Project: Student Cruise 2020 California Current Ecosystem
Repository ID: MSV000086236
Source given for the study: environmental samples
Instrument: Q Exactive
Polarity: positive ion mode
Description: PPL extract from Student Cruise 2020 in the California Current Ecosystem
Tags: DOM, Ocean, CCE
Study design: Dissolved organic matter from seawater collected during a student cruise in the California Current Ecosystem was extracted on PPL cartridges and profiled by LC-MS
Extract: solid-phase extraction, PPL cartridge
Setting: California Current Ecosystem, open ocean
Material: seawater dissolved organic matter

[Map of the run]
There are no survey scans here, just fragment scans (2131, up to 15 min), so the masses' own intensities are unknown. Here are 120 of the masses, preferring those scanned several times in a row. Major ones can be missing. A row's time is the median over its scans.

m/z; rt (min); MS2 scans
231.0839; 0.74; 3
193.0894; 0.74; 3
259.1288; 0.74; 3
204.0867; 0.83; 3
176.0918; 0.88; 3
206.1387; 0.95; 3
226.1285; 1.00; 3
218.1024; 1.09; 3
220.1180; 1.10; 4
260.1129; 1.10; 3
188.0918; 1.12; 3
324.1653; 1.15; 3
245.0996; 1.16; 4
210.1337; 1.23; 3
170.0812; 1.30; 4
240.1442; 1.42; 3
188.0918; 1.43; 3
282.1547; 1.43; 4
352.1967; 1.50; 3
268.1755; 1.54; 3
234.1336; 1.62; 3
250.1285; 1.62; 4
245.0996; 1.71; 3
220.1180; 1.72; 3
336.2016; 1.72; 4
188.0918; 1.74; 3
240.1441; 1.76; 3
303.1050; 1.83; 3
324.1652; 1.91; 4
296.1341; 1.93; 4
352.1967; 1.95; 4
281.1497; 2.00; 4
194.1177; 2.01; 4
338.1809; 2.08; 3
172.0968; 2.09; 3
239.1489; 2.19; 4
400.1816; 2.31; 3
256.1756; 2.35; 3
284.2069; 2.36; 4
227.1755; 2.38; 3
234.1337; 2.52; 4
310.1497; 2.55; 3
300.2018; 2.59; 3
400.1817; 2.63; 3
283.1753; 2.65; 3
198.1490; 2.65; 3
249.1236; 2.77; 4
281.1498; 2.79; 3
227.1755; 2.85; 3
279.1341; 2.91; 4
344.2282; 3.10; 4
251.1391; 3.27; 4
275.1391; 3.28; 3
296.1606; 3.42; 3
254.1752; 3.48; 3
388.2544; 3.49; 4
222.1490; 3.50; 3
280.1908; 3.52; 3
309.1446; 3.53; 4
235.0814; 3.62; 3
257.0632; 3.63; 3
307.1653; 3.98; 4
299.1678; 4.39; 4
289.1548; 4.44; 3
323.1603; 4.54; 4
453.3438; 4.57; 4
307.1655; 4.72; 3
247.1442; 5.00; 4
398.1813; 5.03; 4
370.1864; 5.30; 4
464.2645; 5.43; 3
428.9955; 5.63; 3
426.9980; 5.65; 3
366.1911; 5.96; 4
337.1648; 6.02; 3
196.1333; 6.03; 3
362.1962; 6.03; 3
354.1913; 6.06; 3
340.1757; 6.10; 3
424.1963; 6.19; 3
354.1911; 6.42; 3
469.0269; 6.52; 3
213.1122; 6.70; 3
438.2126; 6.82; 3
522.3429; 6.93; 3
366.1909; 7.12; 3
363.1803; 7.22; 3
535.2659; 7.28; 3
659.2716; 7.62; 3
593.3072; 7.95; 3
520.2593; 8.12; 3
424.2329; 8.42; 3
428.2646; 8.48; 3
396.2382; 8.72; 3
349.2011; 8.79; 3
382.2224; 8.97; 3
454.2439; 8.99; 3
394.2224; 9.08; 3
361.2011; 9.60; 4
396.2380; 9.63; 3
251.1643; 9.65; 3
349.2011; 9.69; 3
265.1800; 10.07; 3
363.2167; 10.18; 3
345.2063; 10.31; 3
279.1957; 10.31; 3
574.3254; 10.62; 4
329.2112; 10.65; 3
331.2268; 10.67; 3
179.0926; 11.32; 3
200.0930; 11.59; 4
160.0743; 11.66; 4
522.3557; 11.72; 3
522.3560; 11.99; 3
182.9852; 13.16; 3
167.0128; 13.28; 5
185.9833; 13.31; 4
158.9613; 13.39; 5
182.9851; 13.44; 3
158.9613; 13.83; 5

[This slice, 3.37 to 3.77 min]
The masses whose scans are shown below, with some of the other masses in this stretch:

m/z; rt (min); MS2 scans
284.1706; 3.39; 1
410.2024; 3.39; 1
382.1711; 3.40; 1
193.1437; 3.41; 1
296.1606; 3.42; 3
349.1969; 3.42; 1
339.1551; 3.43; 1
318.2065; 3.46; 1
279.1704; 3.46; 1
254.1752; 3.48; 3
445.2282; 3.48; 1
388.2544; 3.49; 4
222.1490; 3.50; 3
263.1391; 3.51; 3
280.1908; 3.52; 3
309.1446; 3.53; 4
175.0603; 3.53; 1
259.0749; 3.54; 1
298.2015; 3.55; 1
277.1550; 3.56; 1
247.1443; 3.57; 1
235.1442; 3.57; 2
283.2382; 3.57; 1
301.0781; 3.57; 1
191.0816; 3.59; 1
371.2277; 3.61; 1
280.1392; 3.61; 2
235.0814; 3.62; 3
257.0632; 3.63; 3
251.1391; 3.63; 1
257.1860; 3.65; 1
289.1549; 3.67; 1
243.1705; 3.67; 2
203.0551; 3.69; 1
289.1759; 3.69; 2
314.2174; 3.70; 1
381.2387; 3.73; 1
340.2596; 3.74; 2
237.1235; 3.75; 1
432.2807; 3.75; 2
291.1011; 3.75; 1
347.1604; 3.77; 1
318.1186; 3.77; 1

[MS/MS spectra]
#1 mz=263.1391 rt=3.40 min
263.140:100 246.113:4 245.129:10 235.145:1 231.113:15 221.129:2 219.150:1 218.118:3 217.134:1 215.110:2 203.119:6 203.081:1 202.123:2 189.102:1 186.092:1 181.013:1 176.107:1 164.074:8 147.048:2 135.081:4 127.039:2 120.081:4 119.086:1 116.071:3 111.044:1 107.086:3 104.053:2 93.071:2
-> Composition C14H19N2O3+; not identified further.
Fragment ions:
  93.071: C7H9+
  107.086: C8H11+
  111.044: C6H7O2+
  116.071: C5H10NO2+
  119.086: C9H11+
  120.081: C8H10N+
  127.039: C6H7O3+
  135.081: C9H11O+
  176.107: C11H14NO+
  186.092: C12H12NO+
  189.102: C11H13N2O+
  202.123: C13H16NO+
  203.119: C12H15N2O+
  217.134: C13H17N2O+
  218.118: C13H16NO2+
  219.150: C13H19N2O+
  221.129: C12H17N2O2+
  231.113: C13H15N2O2+
  235.145: C13H19N2O2+
  245.129: C14H17N2O2+
  246.113: C14H16NO3+
  263.140: C14H19N2O3+ (precursor)

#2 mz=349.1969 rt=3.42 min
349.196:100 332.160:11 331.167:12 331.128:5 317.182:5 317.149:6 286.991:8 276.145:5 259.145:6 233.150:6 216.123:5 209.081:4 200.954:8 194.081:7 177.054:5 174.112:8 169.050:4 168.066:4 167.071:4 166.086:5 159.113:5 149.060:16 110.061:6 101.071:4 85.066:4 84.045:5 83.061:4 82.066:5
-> Small ions: 159.113 C7H15N2O2+, 110.061 C6H8NO+, 101.071 C4H9N2O+, 85.066 C5H9O+, 84.045 C4H6NO+, 83.061 C4H7N2+, 82.066 C5H8N+.

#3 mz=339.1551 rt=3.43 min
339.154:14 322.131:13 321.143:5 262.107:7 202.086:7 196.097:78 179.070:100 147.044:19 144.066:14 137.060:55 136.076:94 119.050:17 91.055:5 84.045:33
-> Composition C16H23N2O6+; not identified further. Likely class: Carboxylic acids and derivatives.
Fragment ions:
  84.045: C4H6NO+
  91.055: C7H7+
  119.050: C8H7O+
  136.076: C8H10NO+
  137.060: C8H9O2+
  144.066: C6H10NO3+
  147.044: C9H7O2+
  179.070: C10H11O3+
  196.097: C10H14NO3+
  202.086: C12H12NO2+
  339.154: C16H23N2O6+ (precursor)

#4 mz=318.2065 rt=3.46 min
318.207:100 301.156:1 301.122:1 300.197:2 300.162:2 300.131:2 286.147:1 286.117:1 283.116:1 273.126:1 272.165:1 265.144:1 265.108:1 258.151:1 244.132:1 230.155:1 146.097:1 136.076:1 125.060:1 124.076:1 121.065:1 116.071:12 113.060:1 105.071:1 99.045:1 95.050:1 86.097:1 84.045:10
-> Composition C19H28NO3+; not identified further.
Fragment ions:
  84.045: C4H6NO+
  86.097: C5H12N+
  95.050: C6H7O+
  99.045: C5H7O2+
  105.071: C8H9+
  113.060: C6H9O2+
  116.071: C5H10NO2+
  121.065: C8H9O+
  124.076: C7H10NO+
  125.060: C7H9O2+
  136.076: C8H10NO+
  146.097: C10H12N+
  230.155: C15H20NO+
  272.165: C17H22NO2+
  300.197: C19H26NO2+
  318.207: C19H28NO3+ (precursor)

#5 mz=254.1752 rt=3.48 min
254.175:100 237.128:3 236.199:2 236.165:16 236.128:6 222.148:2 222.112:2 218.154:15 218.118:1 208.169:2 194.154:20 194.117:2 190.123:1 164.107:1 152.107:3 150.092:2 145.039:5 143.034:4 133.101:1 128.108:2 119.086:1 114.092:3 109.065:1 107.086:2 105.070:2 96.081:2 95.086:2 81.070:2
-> Composition C14H24NO3+; not identified further.
Fragment ions:
  81.070: C6H9+
  95.086: C7H11+
  96.081: C6H10N+
  105.070: C8H9+
  107.086: C8H11+
  109.065: C7H9O+
  114.092: C6H12NO+
  119.086: C9H11+
  128.108: C7H14NO+
  150.092: C9H12NO+
  152.107: C9H14NO+
  164.107: C10H14NO+
  190.123: C12H16NO+
  194.154: C12H20NO+
  218.154: C14H20NO+
  236.165: C14H22NO2+
  254.175: C14H24NO3+ (precursor)

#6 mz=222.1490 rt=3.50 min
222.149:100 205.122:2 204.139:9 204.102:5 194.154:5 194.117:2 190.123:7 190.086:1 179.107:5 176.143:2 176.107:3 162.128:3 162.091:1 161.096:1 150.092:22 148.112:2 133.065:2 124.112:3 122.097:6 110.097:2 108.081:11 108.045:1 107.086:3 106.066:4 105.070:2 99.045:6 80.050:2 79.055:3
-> Composition C13H20NO2+; not identified further.
Fragment ions:
  79.055: C6H7+
  80.050: C5H6N+
  99.045: C5H7O2+
  105.070: C8H9+
  106.066: C7H8N+
  107.086: C8H11+
  108.045: C6H6NO+
  108.081: C7H10N+
  110.097: C7H12N+
  122.097: C8H12N+
  124.112: C8H14N+
  133.065: C9H9O+
  148.112: C10H14N+
  150.092: C9H12NO+
  161.096: C11H13O+
  162.128: C11H16N+
  176.107: C11H14NO+
  176.143: C12H18N+
  179.107: C11H15O2+
  190.123: C12H16NO+
  194.117: C11H16NO2+
  194.154: C12H20NO+
  204.139: C13H18NO+
  222.149: C13H20NO2+ (precursor)

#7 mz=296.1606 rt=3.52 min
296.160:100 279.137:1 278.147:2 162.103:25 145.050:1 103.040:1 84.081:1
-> C14H22N3O4+; most likely C14H21N3O4 as [M+H]+. No structure assigned.
Possible structures for C14H21N3O4 [M+H]+ (probability):
  Cc1cc2nc(N)n(CC(O)C(O)C(O)CO)c2cc1C (in silico) 0.19
  none of these 0.81
Fragment ions:
  84.081: C5H10N+
  103.040: C4H7O3+
  145.050: C6H9O4+
  162.103: C9H12N3+
  296.160: C14H22N3O4+ (precursor)

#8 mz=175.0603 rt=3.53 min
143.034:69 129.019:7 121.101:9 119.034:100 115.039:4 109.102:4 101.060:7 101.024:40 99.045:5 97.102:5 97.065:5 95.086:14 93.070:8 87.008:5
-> Composition C7H11O5+; not identified further. Likely class: Keto acids and derivatives.
Fragment ions:
  87.008: C3H3O3+
  97.065: C6H9O+
  99.045: C5H7O2+
  101.024: C4H5O3+
  101.060: C5H9O2+
  115.039: C5H7O3+
  119.034: C4H7O4+
  129.019: C5H5O4+
  143.034: C6H7O4+

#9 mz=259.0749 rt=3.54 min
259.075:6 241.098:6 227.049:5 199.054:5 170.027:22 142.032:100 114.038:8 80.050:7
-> C10H15N2O4S+; most likely C10H14N2O4S as [M+H]+. No structure assigned. Likely class: Carboxylic acids and derivatives.
Fragment ions:
  80.050: C5H6N+
  114.038: C5H8NS+
  142.032: C6H8NOS+
  170.027: C7H8NO2S+
  199.054: C8H11N2O2S+
  227.049: C9H11N2O3S+
  259.075: C10H15N2O4S+ (precursor)

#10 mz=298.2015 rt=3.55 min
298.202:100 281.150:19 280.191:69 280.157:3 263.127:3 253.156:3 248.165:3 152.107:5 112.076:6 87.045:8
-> Composition C16H28NO4+; not identified further. A better scan would help confirm this.
Fragment ions:
  87.045: C4H7O2+
  112.076: C6H10NO+
  152.107: C9H14NO+
  248.165: C15H22NO2+
  280.191: C16H26NO3+
  298.202: C16H28NO4+ (precursor)

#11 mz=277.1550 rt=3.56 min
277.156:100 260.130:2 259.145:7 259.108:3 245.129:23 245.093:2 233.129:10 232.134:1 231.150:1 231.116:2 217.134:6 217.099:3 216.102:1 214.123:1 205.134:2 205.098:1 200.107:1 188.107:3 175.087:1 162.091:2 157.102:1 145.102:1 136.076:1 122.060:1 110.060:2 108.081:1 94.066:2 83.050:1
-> Composition C15H21N2O3+; not identified further.
Fragment ions:
  83.050: C5H7O+
  94.066: C6H8N+
  108.081: C7H10N+
  110.060: C6H8NO+
  122.060: C7H8NO+
  136.076: C8H10NO+
  157.102: C12H13+
  162.091: C10H12NO+
  175.087: C10H11N2O+
  188.107: C12H14NO+
  200.107: C13H14NO+
  205.098: C11H13N2O2+
  205.134: C12H17N2O+
  214.123: C14H16NO+
  216.102: C13H14NO2+
  217.134: C13H17N2O+
  231.150: C14H19N2O+
  232.134: C14H18NO2+
  233.129: C13H17N2O2+
  245.129: C14H17N2O2+
  259.145: C15H19N2O2+
  260.130: C15H18NO3+
  277.156: C15H21N2O3+ (precursor)

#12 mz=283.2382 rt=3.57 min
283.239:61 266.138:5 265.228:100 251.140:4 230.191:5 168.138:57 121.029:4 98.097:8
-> Composition C16H31N2O2+; not identified further.
Fragment ions:
  98.097: C6H12N+
  121.029: C7H5O2+
  168.138: C10H18NO+
  230.191: C16H24N+
  265.228: C16H29N2O+
  283.239: C16H31N2O2+ (precursor)

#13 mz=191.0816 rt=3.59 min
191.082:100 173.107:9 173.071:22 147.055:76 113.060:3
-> Composition C10H11N2O2+; not identified further.
Fragment ions:
  113.060: C6H9O2+
  147.055: C8H7N2O+
  173.071: C10H9N2O+
  191.082: C10H11N2O2+ (precursor)

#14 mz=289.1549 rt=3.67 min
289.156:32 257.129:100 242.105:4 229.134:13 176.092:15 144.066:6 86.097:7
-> [M+H]+ of C16H20N2O3; best candidate, uncertain: COC(=O)c1ccc(C)cc1C1=NC(C)(C(C)C)C(=O)N1.
Possible structures for C16H20N2O3 [M+H]+ (probability):
  COC(=O)c1ccc(C)cc1C1=NC(C)(C(C)C)C(=O)N1 0.61
  Imazamethabenz methyl (meta), COC(=O)c1cc(C)ccc1C1=NC(C)(C(C)C)C(=O)N1 0.16
  Rollipyrrole, C=CC1=C(C)C(=O)NC1(C=C1NC(=O)C(CC)=C1C)OC 0.06
  CCC1=C(C)C(=O)NC1=Cc1[nH]c(C)c(C(=O)OC)c1C 0.04
  none of these 0.13
Fragment ions:
  86.097: C5H12N+
  144.066: C6H10NO3+
  229.134: C14H17N2O+
  257.129: C15H17N2O2+
  289.156: C16H21N2O3+ (precursor)

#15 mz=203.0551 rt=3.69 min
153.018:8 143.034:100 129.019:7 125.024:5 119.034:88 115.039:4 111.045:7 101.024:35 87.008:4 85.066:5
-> Composition C8H11O6+; not identified further.
Fragment ions:
  85.066: C5H9O+
  87.008: C3H3O3+
  101.024: C4H5O3+
  111.045: C6H7O2+
  115.039: C5H7O3+
  119.034: C4H7O4+
  125.024: C6H5O3+
  129.019: C5H5O4+
  143.034: C6H7O4+
  153.018: C7H5O4+

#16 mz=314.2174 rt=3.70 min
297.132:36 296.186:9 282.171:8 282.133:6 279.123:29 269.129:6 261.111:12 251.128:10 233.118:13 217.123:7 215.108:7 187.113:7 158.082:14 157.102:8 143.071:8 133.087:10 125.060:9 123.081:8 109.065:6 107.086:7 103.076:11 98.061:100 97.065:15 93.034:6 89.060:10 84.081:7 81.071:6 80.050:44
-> Composition C13H32NO7+; not identified further. A better scan would help confirm this.
Fragment ions:
  81.071: C6H9+
  89.060: C4H9O2+
  93.034: C6H5O+
  97.065: C6H9O+
  103.076: C5H11O2+
  107.086: C8H11+
  109.065: C7H9O+
  123.081: C8H11O+
  125.060: C7H9O2+
  143.071: C7H11O3+
  157.102: C12H13+
  158.082: C7H12NO3+

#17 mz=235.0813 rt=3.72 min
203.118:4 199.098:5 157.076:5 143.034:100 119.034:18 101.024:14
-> C9H15O7+; most likely C9H14O7 as [M+H]+. No structure assigned.
Fragment ions:
  101.024: C4H5O3+
  119.034: C4H7O4+
  143.034: C6H7O4+

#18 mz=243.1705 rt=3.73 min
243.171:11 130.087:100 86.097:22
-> C12H23N2O3+; most likely C12H22N2O3 as [M+H]+. No structure assigned.
Fragment ions:
  86.097: C5H12N+
  130.087: C6H12NO2+
  243.171: C12H23N2O3+ (precursor)

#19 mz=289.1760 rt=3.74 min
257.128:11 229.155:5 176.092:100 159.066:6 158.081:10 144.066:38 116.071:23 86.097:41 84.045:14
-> C13H25N2O5+; most likely C13H24N2O5 as [M+H]+. No structure assigned.
Fragment ions:
  84.045: C4H6NO+
  86.097: C5H12N+
  116.071: C5H10NO2+
  144.066: C6H10NO3+
  158.081: C7H12NO3+
  159.066: C7H11O4+
  176.092: C7H14NO4+
  229.155: C11H21N2O3+

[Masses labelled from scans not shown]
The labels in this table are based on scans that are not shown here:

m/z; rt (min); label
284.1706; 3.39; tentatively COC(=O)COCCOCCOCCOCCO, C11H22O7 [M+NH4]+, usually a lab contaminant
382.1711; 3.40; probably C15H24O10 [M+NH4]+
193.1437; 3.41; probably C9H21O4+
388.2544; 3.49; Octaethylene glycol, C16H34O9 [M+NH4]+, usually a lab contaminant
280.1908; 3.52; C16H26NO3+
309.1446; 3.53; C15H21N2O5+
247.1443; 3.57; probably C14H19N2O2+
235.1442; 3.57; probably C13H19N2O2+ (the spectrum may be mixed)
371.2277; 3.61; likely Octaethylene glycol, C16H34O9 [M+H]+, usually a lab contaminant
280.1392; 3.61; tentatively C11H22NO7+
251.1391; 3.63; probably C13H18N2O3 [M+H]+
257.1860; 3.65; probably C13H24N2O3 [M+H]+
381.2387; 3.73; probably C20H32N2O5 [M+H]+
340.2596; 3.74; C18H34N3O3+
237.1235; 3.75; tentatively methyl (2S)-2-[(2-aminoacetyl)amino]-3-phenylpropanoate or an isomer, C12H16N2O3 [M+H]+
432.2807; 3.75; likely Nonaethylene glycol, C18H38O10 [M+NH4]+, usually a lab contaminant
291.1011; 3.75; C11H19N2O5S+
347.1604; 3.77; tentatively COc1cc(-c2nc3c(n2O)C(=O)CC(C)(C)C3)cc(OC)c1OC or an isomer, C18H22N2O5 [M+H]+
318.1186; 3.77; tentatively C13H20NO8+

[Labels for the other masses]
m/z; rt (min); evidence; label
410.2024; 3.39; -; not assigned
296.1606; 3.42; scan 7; probably C14H21N3O4 [M+H]+
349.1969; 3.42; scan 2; not assigned
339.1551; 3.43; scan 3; C16H23N2O6+
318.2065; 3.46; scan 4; C19H28NO3+
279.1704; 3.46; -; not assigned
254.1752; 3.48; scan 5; C14H24NO3+
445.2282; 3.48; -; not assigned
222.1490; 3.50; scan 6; C13H20NO2+
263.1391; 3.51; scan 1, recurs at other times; C14H19N2O3+ (perhaps background, or a peak's tail)
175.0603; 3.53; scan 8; C7H11O5+
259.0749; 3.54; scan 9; probably C10H14N2O4S [M+H]+
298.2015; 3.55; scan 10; probably C16H28NO4+
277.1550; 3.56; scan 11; C15H21N2O3+
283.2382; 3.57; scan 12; C16H31N2O2+
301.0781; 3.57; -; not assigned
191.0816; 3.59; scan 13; C10H11N2O2+
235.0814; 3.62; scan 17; probably C9H14O7 [M+H]+
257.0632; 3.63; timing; probably [M+Na]+ of the molecule that gives 235.0814 (C9H14O7)
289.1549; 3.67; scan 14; tentatively COC(=O)c1ccc(C)cc1C1=NC(C)(C(C)C)C(=O)N1, C16H20N2O3 [M+H]+
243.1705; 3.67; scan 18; probably C12H22N2O3 [M+H]+
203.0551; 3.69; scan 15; C8H11O6+
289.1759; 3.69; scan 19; probably C13H24N2O5 [M+H]+
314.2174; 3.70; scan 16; probably C13H32NO7+

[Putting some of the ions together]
- At 3.62 min, 2 masses probably come from one molecule, C9H14O7: 235.0814 [M+H]+ and 257.0632 [M+Na]+.